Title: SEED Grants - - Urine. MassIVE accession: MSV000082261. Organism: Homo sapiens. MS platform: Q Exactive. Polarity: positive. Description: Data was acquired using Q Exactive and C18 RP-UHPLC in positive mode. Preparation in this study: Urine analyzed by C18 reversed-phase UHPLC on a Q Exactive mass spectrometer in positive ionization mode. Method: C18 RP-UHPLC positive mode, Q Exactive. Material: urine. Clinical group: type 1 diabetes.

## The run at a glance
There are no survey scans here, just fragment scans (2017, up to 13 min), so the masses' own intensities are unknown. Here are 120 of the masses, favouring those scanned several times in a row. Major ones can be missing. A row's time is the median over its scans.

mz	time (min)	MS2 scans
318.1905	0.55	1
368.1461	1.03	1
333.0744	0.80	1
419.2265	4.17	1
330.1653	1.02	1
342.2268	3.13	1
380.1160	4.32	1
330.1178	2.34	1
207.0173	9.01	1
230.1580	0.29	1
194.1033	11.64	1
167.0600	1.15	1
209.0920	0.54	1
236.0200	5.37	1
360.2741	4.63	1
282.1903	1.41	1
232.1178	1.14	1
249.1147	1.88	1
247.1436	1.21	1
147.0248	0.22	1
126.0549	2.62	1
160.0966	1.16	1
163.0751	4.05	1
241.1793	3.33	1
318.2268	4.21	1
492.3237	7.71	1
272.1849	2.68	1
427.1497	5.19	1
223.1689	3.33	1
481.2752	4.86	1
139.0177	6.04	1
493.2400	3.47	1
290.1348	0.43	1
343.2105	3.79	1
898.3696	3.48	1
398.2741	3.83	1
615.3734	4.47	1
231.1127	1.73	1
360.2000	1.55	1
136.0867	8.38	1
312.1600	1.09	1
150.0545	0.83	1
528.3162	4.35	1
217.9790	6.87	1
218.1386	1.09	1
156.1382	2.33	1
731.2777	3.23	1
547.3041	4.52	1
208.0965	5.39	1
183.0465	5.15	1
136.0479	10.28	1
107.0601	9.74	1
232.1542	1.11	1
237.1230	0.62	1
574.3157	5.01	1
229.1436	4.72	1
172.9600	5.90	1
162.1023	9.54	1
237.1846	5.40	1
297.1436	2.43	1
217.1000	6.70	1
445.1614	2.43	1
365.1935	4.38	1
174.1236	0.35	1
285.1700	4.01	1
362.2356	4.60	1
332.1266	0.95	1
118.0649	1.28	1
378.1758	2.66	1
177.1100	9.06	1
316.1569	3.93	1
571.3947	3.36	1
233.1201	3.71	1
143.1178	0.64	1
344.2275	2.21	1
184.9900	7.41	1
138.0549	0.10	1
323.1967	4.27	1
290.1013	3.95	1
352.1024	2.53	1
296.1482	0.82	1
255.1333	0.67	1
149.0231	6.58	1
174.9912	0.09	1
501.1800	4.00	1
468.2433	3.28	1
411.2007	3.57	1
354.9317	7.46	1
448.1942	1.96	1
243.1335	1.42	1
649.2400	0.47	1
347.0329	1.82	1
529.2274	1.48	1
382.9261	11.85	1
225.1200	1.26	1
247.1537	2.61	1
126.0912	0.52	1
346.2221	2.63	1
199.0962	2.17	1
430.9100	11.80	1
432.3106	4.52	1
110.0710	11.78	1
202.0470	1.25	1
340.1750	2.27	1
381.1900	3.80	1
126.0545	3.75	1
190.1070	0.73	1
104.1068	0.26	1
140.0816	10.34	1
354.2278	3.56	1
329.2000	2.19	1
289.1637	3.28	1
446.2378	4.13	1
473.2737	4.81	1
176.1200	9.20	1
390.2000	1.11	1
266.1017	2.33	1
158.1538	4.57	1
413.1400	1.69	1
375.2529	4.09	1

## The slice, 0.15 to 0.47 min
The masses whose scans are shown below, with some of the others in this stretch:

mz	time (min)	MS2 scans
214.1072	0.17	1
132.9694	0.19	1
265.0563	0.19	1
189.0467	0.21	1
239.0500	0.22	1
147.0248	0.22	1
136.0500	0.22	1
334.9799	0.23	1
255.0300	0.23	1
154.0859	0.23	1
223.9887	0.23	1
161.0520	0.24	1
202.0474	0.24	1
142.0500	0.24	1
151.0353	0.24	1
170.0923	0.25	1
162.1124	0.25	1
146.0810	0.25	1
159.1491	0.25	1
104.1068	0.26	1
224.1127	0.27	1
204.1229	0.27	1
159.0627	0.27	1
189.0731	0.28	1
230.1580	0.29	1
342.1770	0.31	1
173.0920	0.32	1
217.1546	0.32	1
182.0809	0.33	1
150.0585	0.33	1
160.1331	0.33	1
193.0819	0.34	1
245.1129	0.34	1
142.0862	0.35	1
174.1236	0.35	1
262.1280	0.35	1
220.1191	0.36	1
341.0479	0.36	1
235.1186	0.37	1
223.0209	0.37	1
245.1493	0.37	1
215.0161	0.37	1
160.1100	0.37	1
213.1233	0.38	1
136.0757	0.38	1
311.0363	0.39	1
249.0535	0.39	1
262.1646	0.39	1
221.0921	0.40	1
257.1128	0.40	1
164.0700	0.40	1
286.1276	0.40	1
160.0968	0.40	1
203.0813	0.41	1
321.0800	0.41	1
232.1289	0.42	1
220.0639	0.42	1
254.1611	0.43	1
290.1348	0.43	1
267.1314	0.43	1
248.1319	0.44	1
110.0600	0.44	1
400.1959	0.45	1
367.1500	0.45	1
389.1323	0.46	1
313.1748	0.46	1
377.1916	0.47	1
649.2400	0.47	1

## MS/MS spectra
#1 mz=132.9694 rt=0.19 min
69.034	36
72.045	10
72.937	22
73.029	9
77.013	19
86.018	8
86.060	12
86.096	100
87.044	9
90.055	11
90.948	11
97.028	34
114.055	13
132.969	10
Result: Unassigned.

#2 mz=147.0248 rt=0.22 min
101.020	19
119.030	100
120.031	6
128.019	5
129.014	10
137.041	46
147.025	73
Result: Probably not a sample metabolite as such: magnesium adduct ion, MgC2H7N2O4+.

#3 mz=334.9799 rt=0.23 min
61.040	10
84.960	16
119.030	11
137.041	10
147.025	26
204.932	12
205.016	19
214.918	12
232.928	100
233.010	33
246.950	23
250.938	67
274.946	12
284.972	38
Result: Reads as inorganic or metal-containing ion.

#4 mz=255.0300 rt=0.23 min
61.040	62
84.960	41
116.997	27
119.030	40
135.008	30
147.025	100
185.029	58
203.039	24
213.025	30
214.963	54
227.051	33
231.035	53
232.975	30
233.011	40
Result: Reads as inorganic or metal-containing ion. A better scan would help confirm this.

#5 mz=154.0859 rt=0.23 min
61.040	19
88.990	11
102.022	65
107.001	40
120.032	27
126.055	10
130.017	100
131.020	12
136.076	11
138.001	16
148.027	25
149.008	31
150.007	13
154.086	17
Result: Tentative composition C8H12NO2+. This ion alone may not settle the call.

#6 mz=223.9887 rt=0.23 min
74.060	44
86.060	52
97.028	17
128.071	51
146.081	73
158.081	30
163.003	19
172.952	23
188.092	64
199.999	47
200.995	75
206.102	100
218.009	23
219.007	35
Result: No annotation.

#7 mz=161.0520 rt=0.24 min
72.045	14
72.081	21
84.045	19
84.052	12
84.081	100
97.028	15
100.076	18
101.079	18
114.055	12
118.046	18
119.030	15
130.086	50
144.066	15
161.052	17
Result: Precursor loses HNCO to 118.046. Fragments with one fitting formula: 114.055 C5H8NO2+, 100.076 C5H10NO+, 84.081 C5H10N+, 84.045 C4H6NO+.

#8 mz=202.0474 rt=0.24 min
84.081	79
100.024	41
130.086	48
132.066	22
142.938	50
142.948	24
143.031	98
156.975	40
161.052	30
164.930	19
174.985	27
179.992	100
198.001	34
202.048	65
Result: Tentative composition C9H9NNaO3+. This ion alone may not settle the call. Some main peaks are unassigned, so the spectrum may be mixed.

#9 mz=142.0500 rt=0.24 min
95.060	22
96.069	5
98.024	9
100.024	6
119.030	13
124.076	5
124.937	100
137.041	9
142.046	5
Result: Fragments with one fitting formula: 98.024 C4H4NO2+.

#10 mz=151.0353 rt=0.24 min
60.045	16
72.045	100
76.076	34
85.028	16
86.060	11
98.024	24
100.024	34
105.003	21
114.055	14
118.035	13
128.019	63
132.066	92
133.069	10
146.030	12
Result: Probably not a sample metabolite as such: magnesium adduct ion, MgC5H7N2O2+. A better scan would help confirm this.

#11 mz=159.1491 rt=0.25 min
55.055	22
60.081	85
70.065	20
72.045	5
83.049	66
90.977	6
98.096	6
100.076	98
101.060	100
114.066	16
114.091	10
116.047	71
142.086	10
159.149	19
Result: Composition C8H19N2O+; not identified further.
Ranked candidates for C8H19N2O [M]+: 12% CC(CC(N)=O)C[N+](C)(C)C (in silico); 8% (5-amino-5-oxopentyl)-trimethylazanium, C[N+](C)(C)CCCCC(N)=O; 6% (5-amino-5-oxopentan-2-yl)-trimethylazanium, CC(CCC(N)=O)[N+](C)(C)C; 74% none of these
Peak formulas, by exact mass: 159.149: C8H19N2O+ (precursor); 114.091: C6H12NO+ loss of C2H7N; 100.076: C5H10NO+ loss of C3H9N; 98.096: C6H12N+ loss of C2H7NO; 83.049: C5H7O+; 72.045: C3H6NO+ loss of C5H13N; 70.065: C4H8N+ loss of C4H11NO; 60.081: C3H10N+ loss of C5H9NO; 55.055: C4H7+ loss of C4H12N2O

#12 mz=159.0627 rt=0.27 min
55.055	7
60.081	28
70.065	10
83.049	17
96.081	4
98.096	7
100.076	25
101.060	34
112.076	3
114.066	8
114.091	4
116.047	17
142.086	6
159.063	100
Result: Fragments with one fitting formula: 114.066 C4H8N3O+.

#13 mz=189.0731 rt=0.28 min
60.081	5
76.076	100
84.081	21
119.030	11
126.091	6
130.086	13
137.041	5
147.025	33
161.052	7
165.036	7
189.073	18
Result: Fragments with one fitting formula: 84.081 C5H10N+.

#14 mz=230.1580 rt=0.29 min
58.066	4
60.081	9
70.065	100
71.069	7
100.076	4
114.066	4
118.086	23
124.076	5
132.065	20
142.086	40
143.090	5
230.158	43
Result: Composition C11H21N2O3+; not identified further. The selected precursor is its M+1 isotope peak.

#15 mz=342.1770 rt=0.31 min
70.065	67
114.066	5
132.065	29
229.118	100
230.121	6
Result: Tentative composition C14H24N5O5+.
Peak formulas, by exact mass: 229.118: C10H17N2O4+ loss of C4H7N3O; 132.065: C5H10NO3+; 114.066: C4H8N3O+; 70.065: C4H8N+

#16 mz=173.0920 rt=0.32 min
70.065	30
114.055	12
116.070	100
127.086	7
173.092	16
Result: Likely Glycyl-L-proline, NCC(=O)N1CCCC1C(=O)O or a close isomer (C7H12N2O3, [M+H]+). Class: Carboxylic acids and derivatives.
Peak formulas, by exact mass: 173.092: C7H13N2O3+ (precursor); 127.086: C6H11N2O+ loss of CH2O2; 116.070: C5H10NO2+ loss of C2H3NO; 114.055: C5H8NO2+ loss of C2H5NO; 70.065: C4H8N+ loss of C3H5NO3

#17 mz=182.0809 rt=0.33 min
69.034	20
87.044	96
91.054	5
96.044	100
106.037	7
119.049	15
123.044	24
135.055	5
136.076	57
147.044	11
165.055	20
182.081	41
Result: Tentatively Tyrosine, NC(Cc1ccc(O)cc1)C(=O)O (C9H11NO3, [M+H]+).
Ranked candidates for C9H11NO3 [M+H]+: 65% Tyrosine, NC(Cc1ccc(O)cc1)C(=O)O; 35% none of these
Peak formulas, by exact mass: 182.081: C9H12NO3+ (precursor); 165.055: C9H9O3+ loss of NH3; 147.044: C9H7O2+ loss of H2O + NH3; 136.076: C8H10NO+ loss of CH2O2; 123.044: C7H7O2+ loss of C2H5NO; 119.049: C8H7O+ loss of CH5NO2; 96.044: C5H6NO+ loss of C4H6O2; 91.054: C7H7+ loss of C2H5NO3; 87.044: C4H7O2+ loss of C5H5NO; 69.034: C4H5O+ loss of C5H7NO2

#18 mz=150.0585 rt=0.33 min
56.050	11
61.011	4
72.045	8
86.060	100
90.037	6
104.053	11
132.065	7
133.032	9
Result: Tentatively Methionine, CSCCC(N)C(=O)O (C5H11NO2S, [M+H]+).
Ranked candidates for C5H11NO2S [M+H]+: 56% Methionine, CSCCC(N)C(=O)O; 44% none of these
Peak formulas, by exact mass: 133.032: C5H9O2S+ loss of NH3; 104.053: C4H10NS+ loss of CH2O2; 90.037: C3H8NS+ loss of C2H4O2; 86.060: C4H8NO+ loss of CH4OS; 72.045: C3H6NO+ loss of C2H6OS; 61.011: C2H5S+ loss of C3H7NO2; 56.050: C3H6N+ loss of C2H6O2S

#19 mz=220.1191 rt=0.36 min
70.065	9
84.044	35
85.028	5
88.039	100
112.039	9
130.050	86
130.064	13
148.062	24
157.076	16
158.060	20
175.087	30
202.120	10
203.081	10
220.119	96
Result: Composition C10H14N5O+; not identified further. A better scan would help confirm this.

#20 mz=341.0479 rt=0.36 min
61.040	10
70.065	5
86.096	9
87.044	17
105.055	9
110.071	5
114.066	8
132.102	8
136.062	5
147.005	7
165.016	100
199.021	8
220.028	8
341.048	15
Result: Precursor loses C6H8O6 to 165.016. Fragments with one fitting formula: 132.102 C6H14NO2+, 105.055 C4H9O3+, 87.044 C4H7O2+, 86.096 C5H12N+, 70.065 C4H8N+.

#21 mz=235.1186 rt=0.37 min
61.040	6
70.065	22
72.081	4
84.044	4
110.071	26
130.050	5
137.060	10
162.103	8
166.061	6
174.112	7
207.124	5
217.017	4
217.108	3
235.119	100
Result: Likely Cyclo(his-pro), O=C1C(Cc2cnc[nH]2)N=C(O)C2CCCN12 (C11H14N4O2, [M+H]+). Class: Carboxylic acids and derivatives.
Ranked candidates for C11H14N4O2 [M+H]+: 80% Cyclo(his-pro), O=C1C(Cc2cnc[nH]2)N=C(O)C2CCCN12; 20% none of these
Peak formulas, by exact mass: 235.119: C11H15N4O2+ (precursor); 217.108: C11H13N4O+ loss of H2O; 207.124: C10H15N4O+ loss of CO; 166.061: C7H8N3O2+ loss of C4H7N; 162.103: C9H12N3+ loss of C2H3NO2; 137.060: C8H9O2+ loss of C3H6N4; 110.071: C5H8N3+ histidine immonium; 84.044: C4H6NO+ loss of C7H9N3O; 72.081: C4H10N+ loss of C7H5N3O2; 70.065: C4H8N+ pyrrolinium (proline/pyrrolidine immonium)

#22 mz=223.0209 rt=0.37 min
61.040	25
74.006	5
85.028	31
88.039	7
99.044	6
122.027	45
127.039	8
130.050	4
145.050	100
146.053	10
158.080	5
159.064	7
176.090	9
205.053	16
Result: Tentative composition C6H11N2O3S2+. The call may need more than this one scan. Some main peaks are unassigned, so the spectrum may be mixed.

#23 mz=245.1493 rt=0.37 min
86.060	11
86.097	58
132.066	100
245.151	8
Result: Likely CC(C)CC(N)C(=O)N1CC(O)CC1C(=O)O or a close isomer (C11H20N2O4, [M+H]+). Class: Carboxylic acids and derivatives.
Peak formulas, by exact mass: 245.151: C11H21N2O4+ (precursor); 132.066: C5H10NO3+ loss of C6H11NO; 86.097: C5H12N+ loss of C6H9NO4; 86.060: C4H8NO+ loss of C7H13NO3

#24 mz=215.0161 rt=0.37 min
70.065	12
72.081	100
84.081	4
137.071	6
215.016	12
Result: Unassigned.

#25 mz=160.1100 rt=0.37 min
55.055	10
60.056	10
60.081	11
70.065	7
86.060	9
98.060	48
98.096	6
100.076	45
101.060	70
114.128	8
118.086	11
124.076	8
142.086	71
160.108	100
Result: C6H14N3O2+; most likely C6H13N3O2 as [M+H]+. No structure assigned.
Peak formulas, by exact mass: 160.108: C6H14N3O2+ (precursor); 118.086: C5H12NO2+ loss of CH2N2; 101.060: C5H9O2+ loss of CH5N3; 100.076: C5H10NO+ loss of CH4N2O; 98.060: C5H8NO+ loss of CH6N2O; 86.060: C4H8NO+ loss of C2H6N2O; 70.065: C4H8N+ loss of C2H6N2O2; 60.081: C3H10N+ loss of C3H4N2O2; 55.055: C4H7+ loss of C2H7N3O2

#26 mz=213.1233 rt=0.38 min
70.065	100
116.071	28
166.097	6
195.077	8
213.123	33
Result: Likely Pro-Pro, O=C(O)C1CCCN1C(=O)C1CCCN1 or a close isomer (C10H16N2O3, [M+H]+). Class: Carboxylic acids and derivatives.
Peak formulas, by exact mass: 213.123: C10H17N2O3+ (precursor); 116.071: C5H10NO2+ loss of C5H7NO; 70.065: C4H8N+ loss of C6H9NO3

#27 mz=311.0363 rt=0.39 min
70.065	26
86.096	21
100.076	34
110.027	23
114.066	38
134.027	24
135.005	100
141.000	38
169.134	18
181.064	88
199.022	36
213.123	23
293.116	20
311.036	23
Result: Precursor loses C6H8O6 to 135.005. Fragments with one fitting formula: 100.076 C5H10NO+, 86.096 C5H12N+, 70.065 C4H8N+. Formula candidates: C9H15N2O6S2+, score 0.16.

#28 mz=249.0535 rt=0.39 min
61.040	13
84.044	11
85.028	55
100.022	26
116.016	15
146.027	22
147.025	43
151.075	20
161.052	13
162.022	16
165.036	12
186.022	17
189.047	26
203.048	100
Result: C8H13N2O5S+; most likely C8H12N2O5S as [M+H]+. No structure assigned. Class: Carboxylic acids and derivatives.
Ranked candidates for C8H12N2O5S [M+H]+: 11% CC1(C(=O)O)NC(C(=O)NCC(=O)O)CS1 (in silico); 8% O=C(O)CNC(=O)C1CSCC(C(=O)O)N1 (in silico); 81% none of these
Peak formulas, by exact mass: 203.048: C7H11N2O3S+ loss of CH2O2; 186.022: C7H8NO3S+ loss of CH5NO2; 162.022: C5H8NO3S+ loss of C3H5NO2; 146.027: C5H8NO2S+ loss of C3H5NO3; 116.016: C4H6NOS+ loss of C4H7NO4; 100.022: C4H6NS+ loss of C4H7NO5; 85.028: C4H5O2+ loss of C4H8N2O3S; 84.044: C4H6NO+ loss of C4H7NO4S

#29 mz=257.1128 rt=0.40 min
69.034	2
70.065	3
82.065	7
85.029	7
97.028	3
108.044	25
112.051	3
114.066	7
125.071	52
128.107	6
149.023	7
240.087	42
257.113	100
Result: Tentatively 1-(beta-Ribofuranosyl)-1,4-dihydronicotinamide, NC(=O)C1=CN(C2OC(CO)C(O)C2O)C=CC1 (C11H16N2O5, [M+H]+).
Ranked candidates for C11H16N2O5 [M+H]+: 56% 1-(beta-Ribofuranosyl)-1,4-dihydronicotinamide, NC(=O)C1=CN(C2OC(CO)C(O)C2O)C=CC1; 3% NC(=O)C1=CN(C2(O)COC(CO)C2O)C=CC1; 41% none of these
Peak formulas, by exact mass: 257.113: C11H17N2O5+ (precursor); 240.087: C11H14NO5+ loss of NH3; 149.023: C8H5O3+; 128.107: C7H14NO+ loss of C4H3NO4; 125.071: C6H9N2O+ loss of C5H8O4; 108.044: C6H6NO+ loss of C5H11NO4; 97.028: C5H5O2+ loss of C6H12N2O3; 85.029: C4H5O2+ loss of C7H12N2O3; 82.065: C5H8N+ loss of C6H9NO5; 70.065: C4H8N+ loss of C7H9NO5; 69.034: C4H5O+ loss of C7H12N2O4

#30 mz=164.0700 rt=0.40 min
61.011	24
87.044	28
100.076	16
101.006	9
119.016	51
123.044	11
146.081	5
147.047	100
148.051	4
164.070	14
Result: Tentative composition C9H10NO2+. A better scan would help confirm this.

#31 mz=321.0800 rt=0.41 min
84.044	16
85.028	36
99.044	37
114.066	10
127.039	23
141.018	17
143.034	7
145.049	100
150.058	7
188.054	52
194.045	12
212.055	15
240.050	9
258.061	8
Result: Tentative composition C12H17O10+.
Peak formulas, by exact mass: 145.049: C6H9O4+ loss of C6H8O6; 143.034: C6H7O4+ loss of C6H10O6; 141.018: C6H5O4+ loss of C6H12O6; 127.039: C6H7O3+ loss of C6H10O7; 99.044: C5H7O2+; 85.028: C4H5O2+

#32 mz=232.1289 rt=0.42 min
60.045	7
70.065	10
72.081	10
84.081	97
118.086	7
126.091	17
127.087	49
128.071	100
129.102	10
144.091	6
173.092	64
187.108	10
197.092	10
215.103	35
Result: Tentatively N-acetylhomocitrulline, CC(=O)NC(CCCCNC(N)=O)C(=O)O (C9H17N3O4, [M+H]+). Class: Carboxylic acids and derivatives.
Ranked candidates for C9H17N3O4 [M+H]+: 57% N-acetylhomocitrulline, CC(=O)NC(CCCCNC(N)=O)C(=O)O; 4% 6-acetamido-2-(carbamoylamino)hexanoic acid, CC(=O)NCCCCC(NC(N)=O)C(=O)O; 39% none of these
Peak formulas, by exact mass: 215.103: C9H15N2O4+ loss of NH3; 197.092: C9H13N2O3+ loss of H2O + NH3; 187.108: C8H15N2O3+ loss of CH3NO; 173.092: C7H13N2O3+ loss of C2H5NO; 129.102: C6H13N2O+ loss of C3H5NO3; 128.071: C6H10NO2+ loss of C3H8N2O2; 127.087: C6H11N2O+ loss of C3H7NO3; 126.091: C7H12NO+ loss of C2H6N2O3; 118.086: C5H12NO2+ loss of C4H6N2O2; 84.081: C5H10N+ loss of C4H8N2O4; 72.081: C4H10N+ loss of C5H8N2O4; 70.065: C4H8N+ loss of C5H10N2O4; 60.045: C2H6NO+ loss of C7H12N2O3

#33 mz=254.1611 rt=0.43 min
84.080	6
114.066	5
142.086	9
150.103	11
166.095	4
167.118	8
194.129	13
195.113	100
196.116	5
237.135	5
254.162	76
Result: [M+H]+ of C11H19N5O2; a weak lead is Verpacamide A, NC(N)=NCCCC1NC(=O)C2CCCN2C1=O or something close to it. Class: Carboxylic acids and derivatives.
Peak formulas, by exact mass: 254.162: C11H20N5O2+ (precursor); 237.135: C11H17N4O2+ loss of NH3; 195.113: C10H15N2O2+ loss of CH5N3; 194.129: C10H16N3O+ loss of CH4N2O; 167.118: C9H15N2O+ loss of C2H5N3O; 150.103: C8H12N3+ loss of C3H8N2O2; 142.086: C7H12NO2+ loss of C4H8N4; 114.066: C4H8N3O+ loss of C7H12N2O

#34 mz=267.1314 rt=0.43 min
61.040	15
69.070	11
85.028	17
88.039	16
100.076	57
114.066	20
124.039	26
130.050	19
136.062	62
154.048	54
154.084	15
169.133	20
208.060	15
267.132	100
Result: Appears at about the same time as scan 23, and together they fit one molecule, C11H20N2O4, as [M+H]+ there and [M+Na]+ here. So this ion is probably C11H20N2NaO4+.
Peak formulas, by exact mass: 267.132: C11H20N2NaO4+ (precursor); 169.133: C9H17N2O+ loss of C2H3NaO3; 154.084: C6H13NNaO2+ loss of C5H7NO2; 154.048: C5H9NNaO3+ loss of C6H11NO; 130.050: C5H8NO3+ loss of C6H12NNaO; 124.039: C6H6NO2+; 100.076: C5H10NO+ loss of C6H10NNaO3; 88.039: C3H6NO2+ loss of C8H14NNaO2; 85.028: C4H5O2+ loss of C7H15N2NaO2; 69.070: C5H9+ loss of C6H11N2NaO4

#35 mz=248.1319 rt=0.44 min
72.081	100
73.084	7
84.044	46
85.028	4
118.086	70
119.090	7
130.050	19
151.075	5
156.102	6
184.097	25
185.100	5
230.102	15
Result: Tentatively gamma-glutamylvaline, CC(C)C(NC(=O)CCC(N)C(=O)O)C(=O)O (C10H18N2O5, [M+H]+). Class: Carboxylic acids and derivatives. The selected precursor is its M+1 isotope peak.

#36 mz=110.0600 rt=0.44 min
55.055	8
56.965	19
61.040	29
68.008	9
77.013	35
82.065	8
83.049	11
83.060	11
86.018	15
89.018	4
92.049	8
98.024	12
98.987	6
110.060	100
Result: Tentative composition C6H8NO+.

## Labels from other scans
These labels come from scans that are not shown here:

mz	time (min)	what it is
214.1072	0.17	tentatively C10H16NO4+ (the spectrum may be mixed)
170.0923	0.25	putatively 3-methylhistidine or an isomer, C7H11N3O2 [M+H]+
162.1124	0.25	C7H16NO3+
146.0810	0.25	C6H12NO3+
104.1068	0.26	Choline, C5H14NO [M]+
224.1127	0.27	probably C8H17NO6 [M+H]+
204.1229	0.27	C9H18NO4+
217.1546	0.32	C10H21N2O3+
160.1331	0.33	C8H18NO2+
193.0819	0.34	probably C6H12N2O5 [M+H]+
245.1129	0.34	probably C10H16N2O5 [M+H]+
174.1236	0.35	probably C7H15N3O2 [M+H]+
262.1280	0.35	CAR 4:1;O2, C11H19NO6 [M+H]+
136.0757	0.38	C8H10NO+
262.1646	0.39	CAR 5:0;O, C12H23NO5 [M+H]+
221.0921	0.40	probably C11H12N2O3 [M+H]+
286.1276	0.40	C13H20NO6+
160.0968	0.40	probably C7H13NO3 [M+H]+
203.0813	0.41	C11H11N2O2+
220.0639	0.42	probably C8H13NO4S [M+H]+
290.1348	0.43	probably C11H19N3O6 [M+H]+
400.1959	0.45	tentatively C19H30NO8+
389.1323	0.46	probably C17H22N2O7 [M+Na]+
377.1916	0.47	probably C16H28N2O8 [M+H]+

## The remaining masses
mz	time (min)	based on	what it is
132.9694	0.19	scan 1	no label
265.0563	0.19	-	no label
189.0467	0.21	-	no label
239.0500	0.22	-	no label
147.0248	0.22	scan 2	probably a magnesium adduct ion
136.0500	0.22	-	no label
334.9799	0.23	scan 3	probably an inorganic or metal-containing ion
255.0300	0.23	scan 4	probably an inorganic or metal-containing ion
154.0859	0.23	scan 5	tentatively C8H12NO2+
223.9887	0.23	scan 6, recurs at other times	no label (perhaps background, or a peak's tail)
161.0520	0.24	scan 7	no label
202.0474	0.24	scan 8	tentatively C9H9NNaO3+ (the spectrum may be mixed)
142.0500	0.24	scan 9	no label
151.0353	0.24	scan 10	probably a magnesium adduct ion
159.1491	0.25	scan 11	C8H19N2O+
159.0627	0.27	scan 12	no label
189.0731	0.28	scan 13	no label
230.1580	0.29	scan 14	perhaps an isotope peak of C11H21N2O3+
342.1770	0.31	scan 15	tentatively C14H24N5O5+
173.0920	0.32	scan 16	likely Glycyl-L-proline or an isomer, C7H12N2O3 [M+H]+
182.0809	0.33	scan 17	tentatively Tyrosine, C9H11NO3 [M+H]+
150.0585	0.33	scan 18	tentatively Methionine, C5H11NO2S [M+H]+
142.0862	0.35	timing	probably [M+H-H2O]+ of the molecule that gives 160.0968 (C7H13NO3)
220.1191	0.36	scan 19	probably C10H14N5O+
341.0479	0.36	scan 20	no label
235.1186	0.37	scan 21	likely Cyclo(his-pro), C11H14N4O2 [M+H]+
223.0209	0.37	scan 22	tentatively C6H11N2O3S2+ (the spectrum may be mixed)
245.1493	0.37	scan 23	likely CC(C)CC(N)C(=O)N1CC(O)CC1C(=O)O or an isomer, C11H20N2O4 [M+H]+
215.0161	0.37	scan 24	no label
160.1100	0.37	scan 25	probably C6H13N3O2 [M+H]+
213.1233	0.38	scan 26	likely Pro-Pro or an isomer, C10H16N2O3 [M+H]+
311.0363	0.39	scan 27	no label
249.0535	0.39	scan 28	probably C8H12N2O5S [M+H]+
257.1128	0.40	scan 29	tentatively 1-(beta-Ribofuranosyl)-1,4-dihydronicotinamide, C11H16N2O5 [M+H]+
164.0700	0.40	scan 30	tentatively C9H10NO2+
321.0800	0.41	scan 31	tentatively C12H17O10+
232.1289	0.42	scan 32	tentatively N-acetylhomocitrulline, C9H17N3O4 [M+H]+
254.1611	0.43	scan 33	tentatively Verpacamide A or an isomer, C11H19N5O2 [M+H]+
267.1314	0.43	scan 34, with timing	probably [M+Na]+ of the molecule that gives 245.1493 (likely CC(C)CC(N)C(=O)N1CC(O)CC1C(=O)O or an isomer)
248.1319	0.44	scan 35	perhaps an isotope peak of C10H19N2O5+
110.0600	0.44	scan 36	tentatively C6H8NO+
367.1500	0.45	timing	probably [M+H]+ of the molecule that gives 389.1323 (C17H22N2O7)
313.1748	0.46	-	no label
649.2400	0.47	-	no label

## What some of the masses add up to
- At 0.37 min, 2 masses probably come from one molecule, likely CC(C)CC(N)C(=O)N1CC(O)CC1C(=O)O or an isomer (C11H20N2O4): 245.1493 [M+H]+ and 267.1314 [M+Na]+.
- At 0.40 min, 2 masses probably come from one molecule, C7H13NO3: 160.0968 [M+H]+ and 142.0862 [M+H-H2O]+.
- At 0.46 min, 2 masses probably come from one molecule, C17H22N2O7: 389.1323 [M+Na]+ and 367.1500 [M+H]+.